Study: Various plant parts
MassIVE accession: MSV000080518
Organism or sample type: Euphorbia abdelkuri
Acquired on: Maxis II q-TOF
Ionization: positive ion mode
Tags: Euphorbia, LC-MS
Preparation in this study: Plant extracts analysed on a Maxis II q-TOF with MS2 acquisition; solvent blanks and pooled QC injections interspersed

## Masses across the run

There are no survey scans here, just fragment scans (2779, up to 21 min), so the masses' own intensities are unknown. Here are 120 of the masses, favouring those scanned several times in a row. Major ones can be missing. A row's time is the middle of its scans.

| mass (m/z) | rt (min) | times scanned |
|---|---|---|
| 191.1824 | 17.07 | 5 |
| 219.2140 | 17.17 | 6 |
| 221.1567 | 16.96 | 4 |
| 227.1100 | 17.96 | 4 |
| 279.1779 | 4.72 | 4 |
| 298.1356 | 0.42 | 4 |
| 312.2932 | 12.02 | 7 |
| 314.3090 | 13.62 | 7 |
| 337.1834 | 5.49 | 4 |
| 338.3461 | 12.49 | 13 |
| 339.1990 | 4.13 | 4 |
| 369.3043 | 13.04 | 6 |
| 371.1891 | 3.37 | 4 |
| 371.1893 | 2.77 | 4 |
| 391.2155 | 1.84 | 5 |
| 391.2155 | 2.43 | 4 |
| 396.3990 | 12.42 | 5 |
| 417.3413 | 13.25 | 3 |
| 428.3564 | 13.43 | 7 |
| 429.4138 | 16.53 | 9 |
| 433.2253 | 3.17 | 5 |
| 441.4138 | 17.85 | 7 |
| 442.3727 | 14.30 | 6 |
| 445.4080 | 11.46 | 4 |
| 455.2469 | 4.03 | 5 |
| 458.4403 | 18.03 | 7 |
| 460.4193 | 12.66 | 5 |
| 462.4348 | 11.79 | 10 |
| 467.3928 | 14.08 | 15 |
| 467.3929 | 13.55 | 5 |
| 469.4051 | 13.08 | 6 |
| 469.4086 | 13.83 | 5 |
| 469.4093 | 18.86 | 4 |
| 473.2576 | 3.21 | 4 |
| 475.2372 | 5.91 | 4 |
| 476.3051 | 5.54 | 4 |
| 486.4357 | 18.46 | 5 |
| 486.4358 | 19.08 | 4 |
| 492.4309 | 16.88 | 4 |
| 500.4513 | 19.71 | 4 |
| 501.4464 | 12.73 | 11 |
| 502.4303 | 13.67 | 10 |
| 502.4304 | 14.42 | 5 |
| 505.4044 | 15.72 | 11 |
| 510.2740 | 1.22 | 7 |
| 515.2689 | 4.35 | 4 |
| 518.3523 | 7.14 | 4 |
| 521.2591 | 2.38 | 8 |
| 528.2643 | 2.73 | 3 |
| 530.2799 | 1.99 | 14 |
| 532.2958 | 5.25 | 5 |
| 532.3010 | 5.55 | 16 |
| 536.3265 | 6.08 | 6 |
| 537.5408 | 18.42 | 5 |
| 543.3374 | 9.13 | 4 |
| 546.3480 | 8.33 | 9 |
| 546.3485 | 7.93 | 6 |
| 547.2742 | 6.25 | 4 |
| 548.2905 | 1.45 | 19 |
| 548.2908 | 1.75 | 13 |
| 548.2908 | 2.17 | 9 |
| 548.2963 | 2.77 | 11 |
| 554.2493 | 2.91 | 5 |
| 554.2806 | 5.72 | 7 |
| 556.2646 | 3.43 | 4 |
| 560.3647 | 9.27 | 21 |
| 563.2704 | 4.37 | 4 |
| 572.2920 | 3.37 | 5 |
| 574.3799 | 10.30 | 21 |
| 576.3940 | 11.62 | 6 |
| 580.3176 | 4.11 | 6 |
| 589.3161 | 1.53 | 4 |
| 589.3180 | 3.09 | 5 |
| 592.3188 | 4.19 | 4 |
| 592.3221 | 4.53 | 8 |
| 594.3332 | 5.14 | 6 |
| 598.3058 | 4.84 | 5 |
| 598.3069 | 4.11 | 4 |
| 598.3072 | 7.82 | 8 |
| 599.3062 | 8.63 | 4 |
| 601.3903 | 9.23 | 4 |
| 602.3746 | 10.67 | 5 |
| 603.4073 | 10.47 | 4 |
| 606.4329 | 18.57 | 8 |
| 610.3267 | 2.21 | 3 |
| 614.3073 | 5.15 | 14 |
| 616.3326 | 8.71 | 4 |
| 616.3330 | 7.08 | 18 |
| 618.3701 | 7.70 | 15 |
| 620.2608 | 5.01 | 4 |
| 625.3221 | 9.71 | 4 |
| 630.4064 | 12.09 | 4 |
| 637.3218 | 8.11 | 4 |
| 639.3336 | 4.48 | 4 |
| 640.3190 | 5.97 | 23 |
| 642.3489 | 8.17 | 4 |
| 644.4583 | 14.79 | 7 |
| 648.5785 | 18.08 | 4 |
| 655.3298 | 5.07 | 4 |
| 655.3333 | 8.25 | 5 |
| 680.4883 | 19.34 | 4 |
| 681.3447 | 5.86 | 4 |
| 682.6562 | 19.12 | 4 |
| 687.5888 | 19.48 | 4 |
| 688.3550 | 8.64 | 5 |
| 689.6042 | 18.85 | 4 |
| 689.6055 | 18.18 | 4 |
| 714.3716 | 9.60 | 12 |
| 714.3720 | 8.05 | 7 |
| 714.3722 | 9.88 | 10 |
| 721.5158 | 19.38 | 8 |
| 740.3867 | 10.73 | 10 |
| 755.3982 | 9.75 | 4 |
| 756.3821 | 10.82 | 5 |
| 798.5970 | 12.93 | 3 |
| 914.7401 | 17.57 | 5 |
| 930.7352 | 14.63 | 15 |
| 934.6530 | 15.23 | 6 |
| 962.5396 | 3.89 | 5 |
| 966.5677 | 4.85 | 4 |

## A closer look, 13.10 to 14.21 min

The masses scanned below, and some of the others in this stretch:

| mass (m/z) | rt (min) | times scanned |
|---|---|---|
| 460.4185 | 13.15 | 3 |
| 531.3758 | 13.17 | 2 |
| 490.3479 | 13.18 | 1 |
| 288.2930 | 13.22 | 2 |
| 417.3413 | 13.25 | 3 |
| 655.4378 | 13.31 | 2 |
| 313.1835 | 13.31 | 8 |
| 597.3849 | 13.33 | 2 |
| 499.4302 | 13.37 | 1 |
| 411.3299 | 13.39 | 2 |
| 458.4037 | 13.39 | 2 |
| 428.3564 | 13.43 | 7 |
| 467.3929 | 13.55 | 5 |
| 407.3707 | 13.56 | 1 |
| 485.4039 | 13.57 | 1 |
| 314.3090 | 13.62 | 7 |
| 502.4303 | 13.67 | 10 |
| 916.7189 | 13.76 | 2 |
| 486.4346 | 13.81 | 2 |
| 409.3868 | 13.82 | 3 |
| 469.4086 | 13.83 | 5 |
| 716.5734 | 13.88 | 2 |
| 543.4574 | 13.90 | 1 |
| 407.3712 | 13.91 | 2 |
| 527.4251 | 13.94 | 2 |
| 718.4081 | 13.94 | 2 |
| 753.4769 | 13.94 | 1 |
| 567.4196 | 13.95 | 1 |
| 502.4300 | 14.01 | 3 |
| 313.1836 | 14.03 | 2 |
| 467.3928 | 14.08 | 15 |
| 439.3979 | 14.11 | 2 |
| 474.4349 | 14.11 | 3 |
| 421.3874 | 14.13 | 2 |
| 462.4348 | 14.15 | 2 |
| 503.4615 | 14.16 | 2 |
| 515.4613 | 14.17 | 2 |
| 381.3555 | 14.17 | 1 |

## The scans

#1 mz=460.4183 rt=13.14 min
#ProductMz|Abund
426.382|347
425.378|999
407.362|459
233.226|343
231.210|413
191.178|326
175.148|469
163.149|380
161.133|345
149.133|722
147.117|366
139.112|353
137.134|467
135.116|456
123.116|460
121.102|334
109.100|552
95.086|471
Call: C30H54NO2+; most likely C30H50O2 as [M+NH4]+. No structure assigned.
Fragment ions: 425.378: C30H49O+; 407.362: C30H47+; 233.226: C17H29+; 231.210: C17H27+; 191.178: C14H23+; 175.148: C13H19+; 163.149: C12H19+; 161.133: C12H17+; 149.133: C11H17+; 147.117: C11H15+; 139.112: C9H15O+; 137.134: C10H17+; 135.116: C10H15+; 123.116: C9H15+; 121.102: C9H13+; 109.100: C8H13+; 95.086: C7H11+

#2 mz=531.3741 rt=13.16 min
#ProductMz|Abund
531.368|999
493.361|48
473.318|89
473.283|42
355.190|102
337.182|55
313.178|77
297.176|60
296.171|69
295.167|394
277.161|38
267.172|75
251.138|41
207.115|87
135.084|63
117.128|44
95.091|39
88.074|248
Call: Low-mass fragments fit 117.128 C7H17O+, 88.074 C4H10NO+.

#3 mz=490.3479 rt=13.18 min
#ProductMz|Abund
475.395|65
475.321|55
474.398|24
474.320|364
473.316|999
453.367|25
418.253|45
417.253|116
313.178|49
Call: Ranked ion formulas (unconfirmed): C36H44N+ 0.54. The first would be C36H43N as [M+H]+. Under C36H44N+: assigned ions: 473.316 C36H41+, 418.253 C31H32N+, 417.253 C32H33+.

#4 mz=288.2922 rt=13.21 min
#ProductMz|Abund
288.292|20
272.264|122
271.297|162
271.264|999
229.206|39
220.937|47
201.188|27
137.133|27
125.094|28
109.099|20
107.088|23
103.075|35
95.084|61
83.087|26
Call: Best ion formula, uncertain: C17H38NO2+.
Possible structures for C17H34O2 [M+NH4]+ (probability): FA 17:0, CCCCCCCCCCCCCCCCC(=O)O 25%; something else 75%
Fragment ions: 288.292: C17H38NO2+ precursor; 271.264: C17H35O2+; 95.084: C7H11+

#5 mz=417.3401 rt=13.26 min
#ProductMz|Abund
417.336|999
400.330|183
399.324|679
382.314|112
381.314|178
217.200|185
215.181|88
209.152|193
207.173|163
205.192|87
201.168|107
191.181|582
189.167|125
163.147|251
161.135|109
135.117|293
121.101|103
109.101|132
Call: Composition C27H45O3+; not identified further. A better scan would help confirm this.
Possible structures (probability): Secalciferol, C=C1CCC(O)CC1=CC=C1CCCC2(C)C1CCC2C(C)CCC(O)C(C)(C)O as [M+H]+ 13%; Tacalcitol, C=C1C(=CC=C2CCCC3(C)C2CCC3C(C)CCC(O)C(C)C)CC(O)CC1O as [M+H]+ 6%; astropectenol B, CC(C)CCCC(C)C1CC2(O)OOC3CC4CC(O)CCC4(C)C4CCC1(C)C2C34 as [M+H-H2O]+ 4%; C=C1CCC(O)(OO)CC1=CC=C1CCCC2(C)C1CCC2C(C)CCCC(C)C as [M+H]+ 3%; something else 74%
Fragment ions: 417.336: C27H45O3+ precursor; 399.324: C27H43O2+; 381.314: C27H41O+; 215.181: C16H23+; 209.152: C13H21O2+; 207.173: C14H23O+; 191.181: C14H23+; 163.147: C12H19+; 135.117: C10H15+; 121.101: C9H13+; 109.101: C8H13+

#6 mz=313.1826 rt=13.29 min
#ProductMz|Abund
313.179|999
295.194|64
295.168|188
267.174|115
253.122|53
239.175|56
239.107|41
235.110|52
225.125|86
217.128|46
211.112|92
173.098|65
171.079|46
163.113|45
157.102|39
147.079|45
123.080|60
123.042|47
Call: Best ion formula, uncertain: C20H25O3+.
Fragment ions: 267.174: C19H23O+; 253.122: C17H17O2+; 239.107: C16H15O2+; 235.110: C17H15O+; 225.125: C16H17O+; 211.112: C15H15O+; 171.079: C12H11O+; 163.113: C11H15O+; 157.102: C12H13+; 147.079: C10H11O+; 123.080: C8H11O+; 123.042: C7H7O2+

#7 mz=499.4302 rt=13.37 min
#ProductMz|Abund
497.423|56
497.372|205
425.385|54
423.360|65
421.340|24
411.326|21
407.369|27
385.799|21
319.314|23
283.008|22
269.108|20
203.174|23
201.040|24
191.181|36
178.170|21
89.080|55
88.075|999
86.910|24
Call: Best ion formula, uncertain: C32H55N2O2+. This ion alone may not settle the call.
Fragment ions: 425.385: C29H49N2+; 423.360: C30H47O+; 88.075: C4H10NO+

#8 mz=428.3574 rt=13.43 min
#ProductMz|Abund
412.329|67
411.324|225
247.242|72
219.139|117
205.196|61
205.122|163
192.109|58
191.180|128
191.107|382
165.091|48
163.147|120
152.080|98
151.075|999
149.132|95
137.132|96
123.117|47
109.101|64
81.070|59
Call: Likely gamma-Tocotrienol, CC(C)=CCCC(C)=CCCC(C)=CCCC1(C)CCc2cc(O)c(C)c(C)c2O1 or a close isomer (C28H42O2, [M+NH4]+).
Possible structures for C28H42O2 [M+NH4]+ (probability): gamma-Tocotrienol, CC(C)=CCCC(C)=CCCC(C)=CCCC1(C)CCc2cc(O)c(C)c(C)c2O1 18%; beta-Tocotrienol, CC(C)=CCCC(C)=CCCC(C)=CCCC1(C)CCc2c(C)c(O)cc(C)c2O1 18%; CC(C)=CCCC(C)=CCCC(C)=CCCC1(C)CCc2c(cc(C)c(O)c2C)O1 4%; COc1ccc2c(c1C)CCC(C)(CCC=C(C)CCC=C(C)CCC=C(C)C)O2 3%; something else 57%
Fragment ions: 411.324: C28H43O2+; 247.242: C18H31+; 219.139: C14H19O2+; 205.196: C15H25+; 205.122: C13H17O2+; 191.180: C14H23+; 191.107: C12H15O2+; 165.091: C10H13O2+; 163.147: C12H19+; 151.075: C9H11O2+; 149.132: C11H17+; 137.132: C10H17+; 123.117: C9H15+; 109.101: C8H13+; 81.070: C6H9+

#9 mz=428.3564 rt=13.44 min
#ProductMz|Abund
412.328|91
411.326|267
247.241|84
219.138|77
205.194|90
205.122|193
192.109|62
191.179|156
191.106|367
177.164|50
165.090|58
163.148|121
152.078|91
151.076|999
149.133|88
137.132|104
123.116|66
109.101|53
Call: Likely gamma-Tocotrienol, CC(C)=CCCC(C)=CCCC(C)=CCCC1(C)CCc2cc(O)c(C)c(C)c2O1 or a close isomer (C28H42O2, [M+NH4]+). Class: Prenol lipids.
Possible structures for C28H42O2 [M+NH4]+ (probability): gamma-Tocotrienol, CC(C)=CCCC(C)=CCCC(C)=CCCC1(C)CCc2cc(O)c(C)c(C)c2O1 18%; beta-Tocotrienol, CC(C)=CCCC(C)=CCCC(C)=CCCC1(C)CCc2c(C)c(O)cc(C)c2O1 18%; CC(C)=CCCC(C)=CCCC(C)=CCCC1(C)CCc2c(cc(C)c(O)c2C)O1 4%; COc1ccc2c(c1C)CCC(C)(CCC=C(C)CCC=C(C)CCC=C(C)C)O2 3%; something else 57%
Fragment ions: 411.326: C28H43O2+; 247.241: C18H31+; 219.138: C14H19O2+; 205.194: C15H25+; 205.122: C13H17O2+; 191.179: C14H23+; 191.106: C12H15O2+; 177.164: C13H21+; 165.090: C10H13O2+; 163.148: C12H19+; 151.076: C9H11O2+; 149.133: C11H17+; 137.132: C10H17+; 123.116: C9H15+; 109.101: C8H13+

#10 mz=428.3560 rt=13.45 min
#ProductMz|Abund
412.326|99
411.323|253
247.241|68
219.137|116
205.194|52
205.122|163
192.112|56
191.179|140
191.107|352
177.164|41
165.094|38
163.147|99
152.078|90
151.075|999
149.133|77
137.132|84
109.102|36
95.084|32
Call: Likely gamma-Tocotrienol, CC(C)=CCCC(C)=CCCC(C)=CCCC1(C)CCc2cc(O)c(C)c(C)c2O1 or a close isomer (C28H42O2, [M+NH4]+).
Possible structures for C28H42O2 [M+NH4]+ (probability): gamma-Tocotrienol, CC(C)=CCCC(C)=CCCC(C)=CCCC1(C)CCc2cc(O)c(C)c(C)c2O1 18%; beta-Tocotrienol, CC(C)=CCCC(C)=CCCC(C)=CCCC1(C)CCc2c(C)c(O)cc(C)c2O1 18%; CC(C)=CCCC(C)=CCCC(C)=CCCC1(C)CCc2c(cc(C)c(O)c2C)O1 4%; COc1ccc2c(c1C)CCC(C)(CCC=C(C)CCC=C(C)CCC=C(C)C)O2 3%; something else 57%
Fragment ions: 411.323: C28H43O2+; 247.241: C18H31+; 219.137: C14H19O2+; 205.194: C15H25+; 205.122: C13H17O2+; 191.179: C14H23+; 191.107: C12H15O2+; 177.164: C13H21+; 163.147: C12H19+; 151.075: C9H11O2+; 149.133: C11H17+; 137.132: C10H17+

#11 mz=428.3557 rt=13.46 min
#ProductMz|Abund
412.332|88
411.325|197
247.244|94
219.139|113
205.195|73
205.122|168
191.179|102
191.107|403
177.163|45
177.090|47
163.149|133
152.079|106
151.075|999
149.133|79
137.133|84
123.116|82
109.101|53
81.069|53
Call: Likely gamma-Tocotrienol, CC(C)=CCCC(C)=CCCC(C)=CCCC1(C)CCc2cc(O)c(C)c(C)c2O1 or a close isomer (C28H42O2, [M+NH4]+).
Possible structures for C28H42O2 [M+NH4]+ (probability): gamma-Tocotrienol, CC(C)=CCCC(C)=CCCC(C)=CCCC1(C)CCc2cc(O)c(C)c(C)c2O1 18%; beta-Tocotrienol, CC(C)=CCCC(C)=CCCC(C)=CCCC1(C)CCc2c(C)c(O)cc(C)c2O1 18%; CC(C)=CCCC(C)=CCCC(C)=CCCC1(C)CCc2c(cc(C)c(O)c2C)O1 4%; COc1ccc2c(c1C)CCC(C)(CCC=C(C)CCC=C(C)CCC=C(C)C)O2 3%; something else 57%
Fragment ions: 411.325: C28H43O2+; 247.244: C18H31+; 219.139: C14H19O2+; 205.195: C15H25+; 205.122: C13H17O2+; 191.179: C14H23+; 191.107: C12H15O2+; 177.163: C13H21+; 177.090: C11H13O2+; 163.149: C12H19+; 151.075: C9H11O2+; 149.133: C11H17+; 137.133: C10H17+; 123.116: C9H15+; 109.101: C8H13+; 81.069: C6H9+

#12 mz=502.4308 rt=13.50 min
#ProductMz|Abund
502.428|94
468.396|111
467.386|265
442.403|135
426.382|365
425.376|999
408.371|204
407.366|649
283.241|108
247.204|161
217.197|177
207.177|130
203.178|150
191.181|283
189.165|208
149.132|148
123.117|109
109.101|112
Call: C32H56NO3+; most likely C32H52O3 as [M+NH4]+. No structure assigned. A better scan would help confirm this.
Fragment ions: 502.428: C32H56NO3+ precursor; 467.386: C32H51O2+; 442.403: C30H52NO+; 425.376: C30H49O+; 407.366: C30H47+; 283.241: C21H31+; 247.204: C17H27O+; 217.197: C16H25+; 203.178: C15H23+; 191.181: C14H23+; 189.165: C14H21+; 149.132: C11H17+; 123.117: C9H15+; 109.101: C8H13+

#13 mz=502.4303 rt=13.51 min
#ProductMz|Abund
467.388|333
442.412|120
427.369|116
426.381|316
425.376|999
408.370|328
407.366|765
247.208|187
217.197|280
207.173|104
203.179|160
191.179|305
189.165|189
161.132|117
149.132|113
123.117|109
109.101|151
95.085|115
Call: C32H56NO3+; most likely C32H52O3 as [M+NH4]+. No structure assigned. A better scan would help confirm this.
Fragment ions: 467.388: C32H51O2+; 425.376: C30H49O+; 407.366: C30H47+; 247.208: C17H27O+; 217.197: C16H25+; 207.173: C14H23O+; 203.179: C15H23+; 191.179: C14H23+; 189.165: C14H21+; 161.132: C12H17+; 149.132: C11H17+; 123.117: C9H15+; 109.101: C8H13+; 95.085: C7H11+

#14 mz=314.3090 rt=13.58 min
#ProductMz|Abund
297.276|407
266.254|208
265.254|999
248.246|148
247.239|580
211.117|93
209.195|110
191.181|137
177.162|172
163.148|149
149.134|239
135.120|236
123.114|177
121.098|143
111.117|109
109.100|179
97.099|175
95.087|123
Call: Tentatively the lipid FA 18:1 methyl ester (C19H36O2, [M+NH4]+).
Fragment ions: 297.276: C19H37O2+; 265.254: C18H33O+; 247.239: C18H31+; 163.148: C12H19+; 111.117: C8H15+; 109.100: C8H13+; 97.099: C7H13+; 95.087: C7H11+

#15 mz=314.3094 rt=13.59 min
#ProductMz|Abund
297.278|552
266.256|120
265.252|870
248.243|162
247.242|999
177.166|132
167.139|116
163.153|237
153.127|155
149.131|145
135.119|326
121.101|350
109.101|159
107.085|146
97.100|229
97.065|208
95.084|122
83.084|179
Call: Low-mass fragments fit 97.100 C7H13+, 83.084 C6H11+.

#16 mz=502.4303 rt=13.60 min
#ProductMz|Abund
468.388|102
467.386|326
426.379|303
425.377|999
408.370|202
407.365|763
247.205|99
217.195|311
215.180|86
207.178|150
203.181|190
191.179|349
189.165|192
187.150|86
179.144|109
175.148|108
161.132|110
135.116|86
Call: C32H56NO3+; most likely C32H52O3 as [M+NH4]+. No structure assigned. A better scan would help confirm this.
Fragment ions: 467.386: C32H51O2+; 425.377: C30H49O+; 407.365: C30H47+; 247.205: C17H27O+; 217.195: C16H25+; 215.180: C16H23+; 203.181: C15H23+; 191.179: C14H23+; 189.165: C14H21+; 187.150: C14H19+; 179.144: C12H19O+; 175.148: C13H19+; 161.132: C12H17+; 135.116: C10H15+

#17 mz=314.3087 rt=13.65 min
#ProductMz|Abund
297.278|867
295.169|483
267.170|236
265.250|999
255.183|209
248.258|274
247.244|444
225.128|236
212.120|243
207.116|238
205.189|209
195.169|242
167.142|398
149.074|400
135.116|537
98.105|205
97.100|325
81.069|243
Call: Composition C19H40NO2+; not identified further. A better scan would help confirm this.

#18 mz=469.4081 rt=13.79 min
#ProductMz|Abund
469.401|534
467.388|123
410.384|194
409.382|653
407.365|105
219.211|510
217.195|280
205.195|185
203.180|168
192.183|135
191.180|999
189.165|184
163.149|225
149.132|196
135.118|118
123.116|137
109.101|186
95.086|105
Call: Composition C32H53O2+; not identified further. A better scan would help confirm this.
Fragment ions: 469.401: C32H53O2+ precursor; 409.382: C30H49+; 407.365: C30H47+; 219.211: C16H27+; 217.195: C16H25+; 205.195: C15H25+; 203.180: C15H23+; 191.180: C14H23+; 189.165: C14H21+; 163.149: C12H19+; 149.132: C11H17+; 135.118: C10H15+; 123.116: C9H15+; 109.101: C8H13+; 95.086: C7H11+

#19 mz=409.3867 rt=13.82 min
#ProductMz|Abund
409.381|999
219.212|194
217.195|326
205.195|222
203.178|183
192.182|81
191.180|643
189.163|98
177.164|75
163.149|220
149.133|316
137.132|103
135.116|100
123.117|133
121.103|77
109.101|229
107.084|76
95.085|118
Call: Composition C30H49+; not identified further. A better scan would help confirm this.
Fragment ions: 409.381: C30H49+ precursor; 219.212: C16H27+; 217.195: C16H25+; 205.195: C15H25+; 203.178: C15H23+; 191.180: C14H23+; 189.163: C14H21+; 177.164: C13H21+; 163.149: C12H19+; 149.133: C11H17+; 137.132: C10H17+; 135.116: C10H15+; 123.117: C9H15+; 109.101: C8H13+; 107.084: C8H11+; 95.085: C7H11+

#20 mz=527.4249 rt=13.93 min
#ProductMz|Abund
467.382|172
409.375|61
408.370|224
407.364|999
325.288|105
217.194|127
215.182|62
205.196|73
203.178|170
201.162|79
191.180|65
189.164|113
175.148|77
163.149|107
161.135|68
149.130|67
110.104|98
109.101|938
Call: Ranked ion formulas (unconfirmed): C30H59N2O3S+ 0.12. Low-mass fragments fit 163.149 C12H19+.

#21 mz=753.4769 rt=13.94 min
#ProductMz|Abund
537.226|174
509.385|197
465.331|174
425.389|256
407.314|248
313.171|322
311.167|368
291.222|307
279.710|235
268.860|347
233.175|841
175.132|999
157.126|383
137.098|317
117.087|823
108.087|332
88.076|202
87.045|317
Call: Low-mass fragments fit 88.076 C4H10NO+, 87.045 C4H7O2+.

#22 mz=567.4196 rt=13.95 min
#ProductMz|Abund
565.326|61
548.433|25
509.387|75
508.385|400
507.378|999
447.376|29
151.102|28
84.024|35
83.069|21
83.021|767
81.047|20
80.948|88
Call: Best ion formula, uncertain: C40H55O2+. A better scan would help confirm this. Much of the strong signal is not assigned to this ion.

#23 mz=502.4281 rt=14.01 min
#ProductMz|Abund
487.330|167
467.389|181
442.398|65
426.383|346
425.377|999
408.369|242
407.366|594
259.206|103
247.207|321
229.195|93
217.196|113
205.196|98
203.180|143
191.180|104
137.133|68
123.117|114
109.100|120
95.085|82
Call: C32H56NO3+; most likely C32H52O3 as [M+NH4]+. No structure assigned. A better scan would help confirm this.
Fragment ions: 467.389: C32H51O2+; 425.377: C30H49O+; 407.366: C30H47+; 259.206: C18H27O+; 247.207: C17H27O+; 229.195: C17H25+; 217.196: C16H25+; 205.196: C15H25+; 203.180: C15H23+; 191.180: C14H23+; 137.133: C10H17+; 123.117: C9H15+; 109.100: C8H13+; 95.085: C7H11+

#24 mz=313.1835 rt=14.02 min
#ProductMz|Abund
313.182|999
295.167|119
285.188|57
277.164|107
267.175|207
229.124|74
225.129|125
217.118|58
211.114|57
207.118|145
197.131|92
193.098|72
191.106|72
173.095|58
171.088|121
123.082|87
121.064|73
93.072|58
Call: Best ion formula, uncertain: C20H25O3+. A better scan would help confirm this.
Fragment ions: 285.188: C19H25O2+; 267.175: C19H23O+; 229.124: C15H17O2+; 225.129: C16H17O+; 207.118: C16H15+; 197.131: C15H17+; 191.106: C12H15O2+; 173.095: C12H13O+; 121.064: C8H9O+

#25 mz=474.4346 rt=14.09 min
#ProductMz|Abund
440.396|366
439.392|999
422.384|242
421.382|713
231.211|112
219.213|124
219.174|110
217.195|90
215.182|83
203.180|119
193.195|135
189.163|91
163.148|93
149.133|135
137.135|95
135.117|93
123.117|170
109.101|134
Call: C31H56NO2+; most likely C31H52O2 as [M+NH4]+. No structure assigned. A better scan would help confirm this.
Fragment ions: 439.392: C31H51O+; 421.382: C31H49+; 231.211: C17H27+; 219.213: C16H27+; 219.174: C15H23O+; 217.195: C16H25+; 203.180: C15H23+; 193.195: C14H25+; 189.163: C14H21+; 163.148: C12H19+; 149.133: C11H17+; 135.117: C10H15+; 123.117: C9H15+; 109.101: C8H13+

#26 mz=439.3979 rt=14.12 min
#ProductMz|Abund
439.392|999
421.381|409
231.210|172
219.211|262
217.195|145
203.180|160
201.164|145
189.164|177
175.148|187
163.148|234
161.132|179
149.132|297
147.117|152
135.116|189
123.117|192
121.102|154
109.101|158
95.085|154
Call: Appears at about the same time as scan 25, and together they fit one molecule, C31H52O2, as [M+NH4]+ there and [M+H-H2O]+ here. The ion is then C31H51O+.
Fragment ions: 439.392: C31H51O+ precursor; 421.381: C31H49+; 231.210: C17H27+; 219.211: C16H27+; 217.195: C16H25+; 203.180: C15H23+; 201.164: C15H21+; 189.164: C14H21+; 175.148: C13H19+; 163.148: C12H19+; 161.132: C12H17+; 149.132: C11H17+; 147.117: C11H15+; 135.116: C10H15+; 123.117: C9H15+; 121.102: C9H13+; 109.101: C8H13+; 95.085: C7H11+

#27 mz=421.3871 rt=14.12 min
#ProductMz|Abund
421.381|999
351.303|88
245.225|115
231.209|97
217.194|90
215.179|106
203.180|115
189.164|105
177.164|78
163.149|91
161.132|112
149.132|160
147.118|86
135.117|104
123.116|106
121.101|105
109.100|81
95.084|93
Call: Appears at about the same time as scan 25, and the two masses fit one molecule, C31H52O2, as [M+NH4]+ there and [M+H-2H2O]+ here. So this ion is probably C31H49+.
Fragment ions: 421.381: C31H49+ precursor; 351.303: C26H39+; 245.225: C18H29+; 231.209: C17H27+; 217.194: C16H25+; 215.179: C16H23+; 203.180: C15H23+; 189.164: C14H21+; 177.164: C13H21+; 163.149: C12H19+; 161.132: C12H17+; 149.132: C11H17+; 147.118: C11H15+; 135.117: C10H15+; 123.116: C9H15+; 121.101: C9H13+; 109.100: C8H13+; 95.084: C7H11+

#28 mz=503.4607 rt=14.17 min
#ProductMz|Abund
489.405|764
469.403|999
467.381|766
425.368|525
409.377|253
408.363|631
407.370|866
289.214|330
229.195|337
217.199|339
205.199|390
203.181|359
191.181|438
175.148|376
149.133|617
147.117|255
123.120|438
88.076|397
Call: Best ion formula, uncertain: C32H59N2O2+. This ion alone may not settle the call.

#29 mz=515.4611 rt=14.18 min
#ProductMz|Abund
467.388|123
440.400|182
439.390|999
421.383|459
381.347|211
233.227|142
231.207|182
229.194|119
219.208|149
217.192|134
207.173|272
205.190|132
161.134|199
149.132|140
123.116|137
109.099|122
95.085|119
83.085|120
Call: Best ion formula, uncertain: C33H59N2O2+. This ion alone may not settle the call.
Fragment ions: 439.390: C31H51O+; 233.227: C17H29+; 231.207: C12H27N2O2+; 229.194: C17H25+; 217.192: C11H25N2O2+; 207.173: C14H23O+; 205.190: C10H25N2O2+; 161.134: C12H17+; 149.132: C11H17+; 123.116: C9H15+; 95.085: C7H11+; 83.085: C6H11+

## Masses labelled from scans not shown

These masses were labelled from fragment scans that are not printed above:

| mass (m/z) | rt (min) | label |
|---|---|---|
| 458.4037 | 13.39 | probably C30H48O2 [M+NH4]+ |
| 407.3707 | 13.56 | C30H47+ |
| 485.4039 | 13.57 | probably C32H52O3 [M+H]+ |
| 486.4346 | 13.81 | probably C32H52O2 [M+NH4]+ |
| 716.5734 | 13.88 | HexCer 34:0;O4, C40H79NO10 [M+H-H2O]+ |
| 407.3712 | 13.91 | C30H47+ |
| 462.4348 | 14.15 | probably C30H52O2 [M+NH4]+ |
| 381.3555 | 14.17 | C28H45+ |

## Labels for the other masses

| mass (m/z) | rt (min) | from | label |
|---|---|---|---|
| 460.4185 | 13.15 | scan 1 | probably C30H50O2 [M+NH4]+ |
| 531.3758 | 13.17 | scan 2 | unknown |
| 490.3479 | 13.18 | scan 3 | unknown |
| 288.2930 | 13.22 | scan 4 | tentatively C17H38NO2+ |
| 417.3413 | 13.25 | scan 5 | probably C27H45O3+ |
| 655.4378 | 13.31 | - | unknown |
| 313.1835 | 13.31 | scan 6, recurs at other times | tentatively C20H25O3+ (perhaps background, or a peak's tail) |
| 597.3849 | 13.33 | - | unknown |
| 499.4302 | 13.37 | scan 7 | tentatively C32H55N2O2+ |
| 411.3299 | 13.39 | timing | probably [M+H]+ of the molecule that gives 428.3564 (likely gamma-Tocotrienol or an isomer) |
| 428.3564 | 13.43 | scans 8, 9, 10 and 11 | likely gamma-Tocotrienol or an isomer, C28H42O2 [M+NH4]+ |
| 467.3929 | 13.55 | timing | probably [M+H-H2O]+ of the molecule that gives 485.4039 (C32H52O3) |
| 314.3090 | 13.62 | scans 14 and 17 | tentatively FA 18:1 methyl ester, C19H36O2 [M+NH4]+ |
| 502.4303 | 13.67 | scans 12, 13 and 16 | probably C32H52O3 [M+NH4]+ |
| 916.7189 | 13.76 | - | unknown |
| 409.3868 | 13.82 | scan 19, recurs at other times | probably C30H49+ (perhaps background, or a peak's tail) |
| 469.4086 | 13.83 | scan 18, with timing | probably [M+H]+ of the molecule that gives 486.4346 (C32H52O2) |
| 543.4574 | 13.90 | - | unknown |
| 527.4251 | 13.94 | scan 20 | unknown |
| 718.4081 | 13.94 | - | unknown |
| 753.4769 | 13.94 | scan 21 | unknown |
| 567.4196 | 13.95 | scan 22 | tentatively C40H55O2+ (the spectrum may be mixed) |
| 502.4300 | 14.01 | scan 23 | probably C32H52O3 [M+NH4]+ |
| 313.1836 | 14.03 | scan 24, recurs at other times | tentatively C20H25O3+ (perhaps background, or a peak's tail) |
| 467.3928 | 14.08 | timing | probably [M+H-H2O]+ of the molecule that gives 502.4300 (C32H52O3) |
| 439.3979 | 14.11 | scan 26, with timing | probably [M+H-H2O]+ of the molecule that gives 474.4349 (C31H52O2) |
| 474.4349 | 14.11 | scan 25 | probably C31H52O2 [M+NH4]+ |
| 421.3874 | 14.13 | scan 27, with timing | probably [M+H-2H2O]+ of the molecule that gives 474.4349 (C31H52O2) |
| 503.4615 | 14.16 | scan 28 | tentatively C32H59N2O2+ |
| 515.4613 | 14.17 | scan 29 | tentatively C33H59N2O2+ |

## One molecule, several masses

- At 13.43 min, 2 masses probably come from one molecule, likely gamma-Tocotrienol or an isomer (C28H42O2): 428.3564 [M+NH4]+ and 411.3299 [M+H]+.
- At 13.57 min, 2 masses probably come from one molecule, C32H52O3: 485.4039 [M+H]+ and 467.3929 [M+H-H2O]+.
- At 13.81 min, 2 masses probably come from one molecule, C32H52O2: 486.4346 [M+NH4]+ and 469.4086 [M+H]+.
- At 14.01 min, 2 masses probably come from one molecule, C32H52O3: 502.4300 [M+NH4]+ and 467.3928 [M+H-H2O]+.
- At 14.11 min, 3 masses probably come from one molecule, C31H52O2: 474.4349 [M+NH4]+, 439.3979 [M+H-H2O]+ and 421.3874 [M+H-2H2O]+.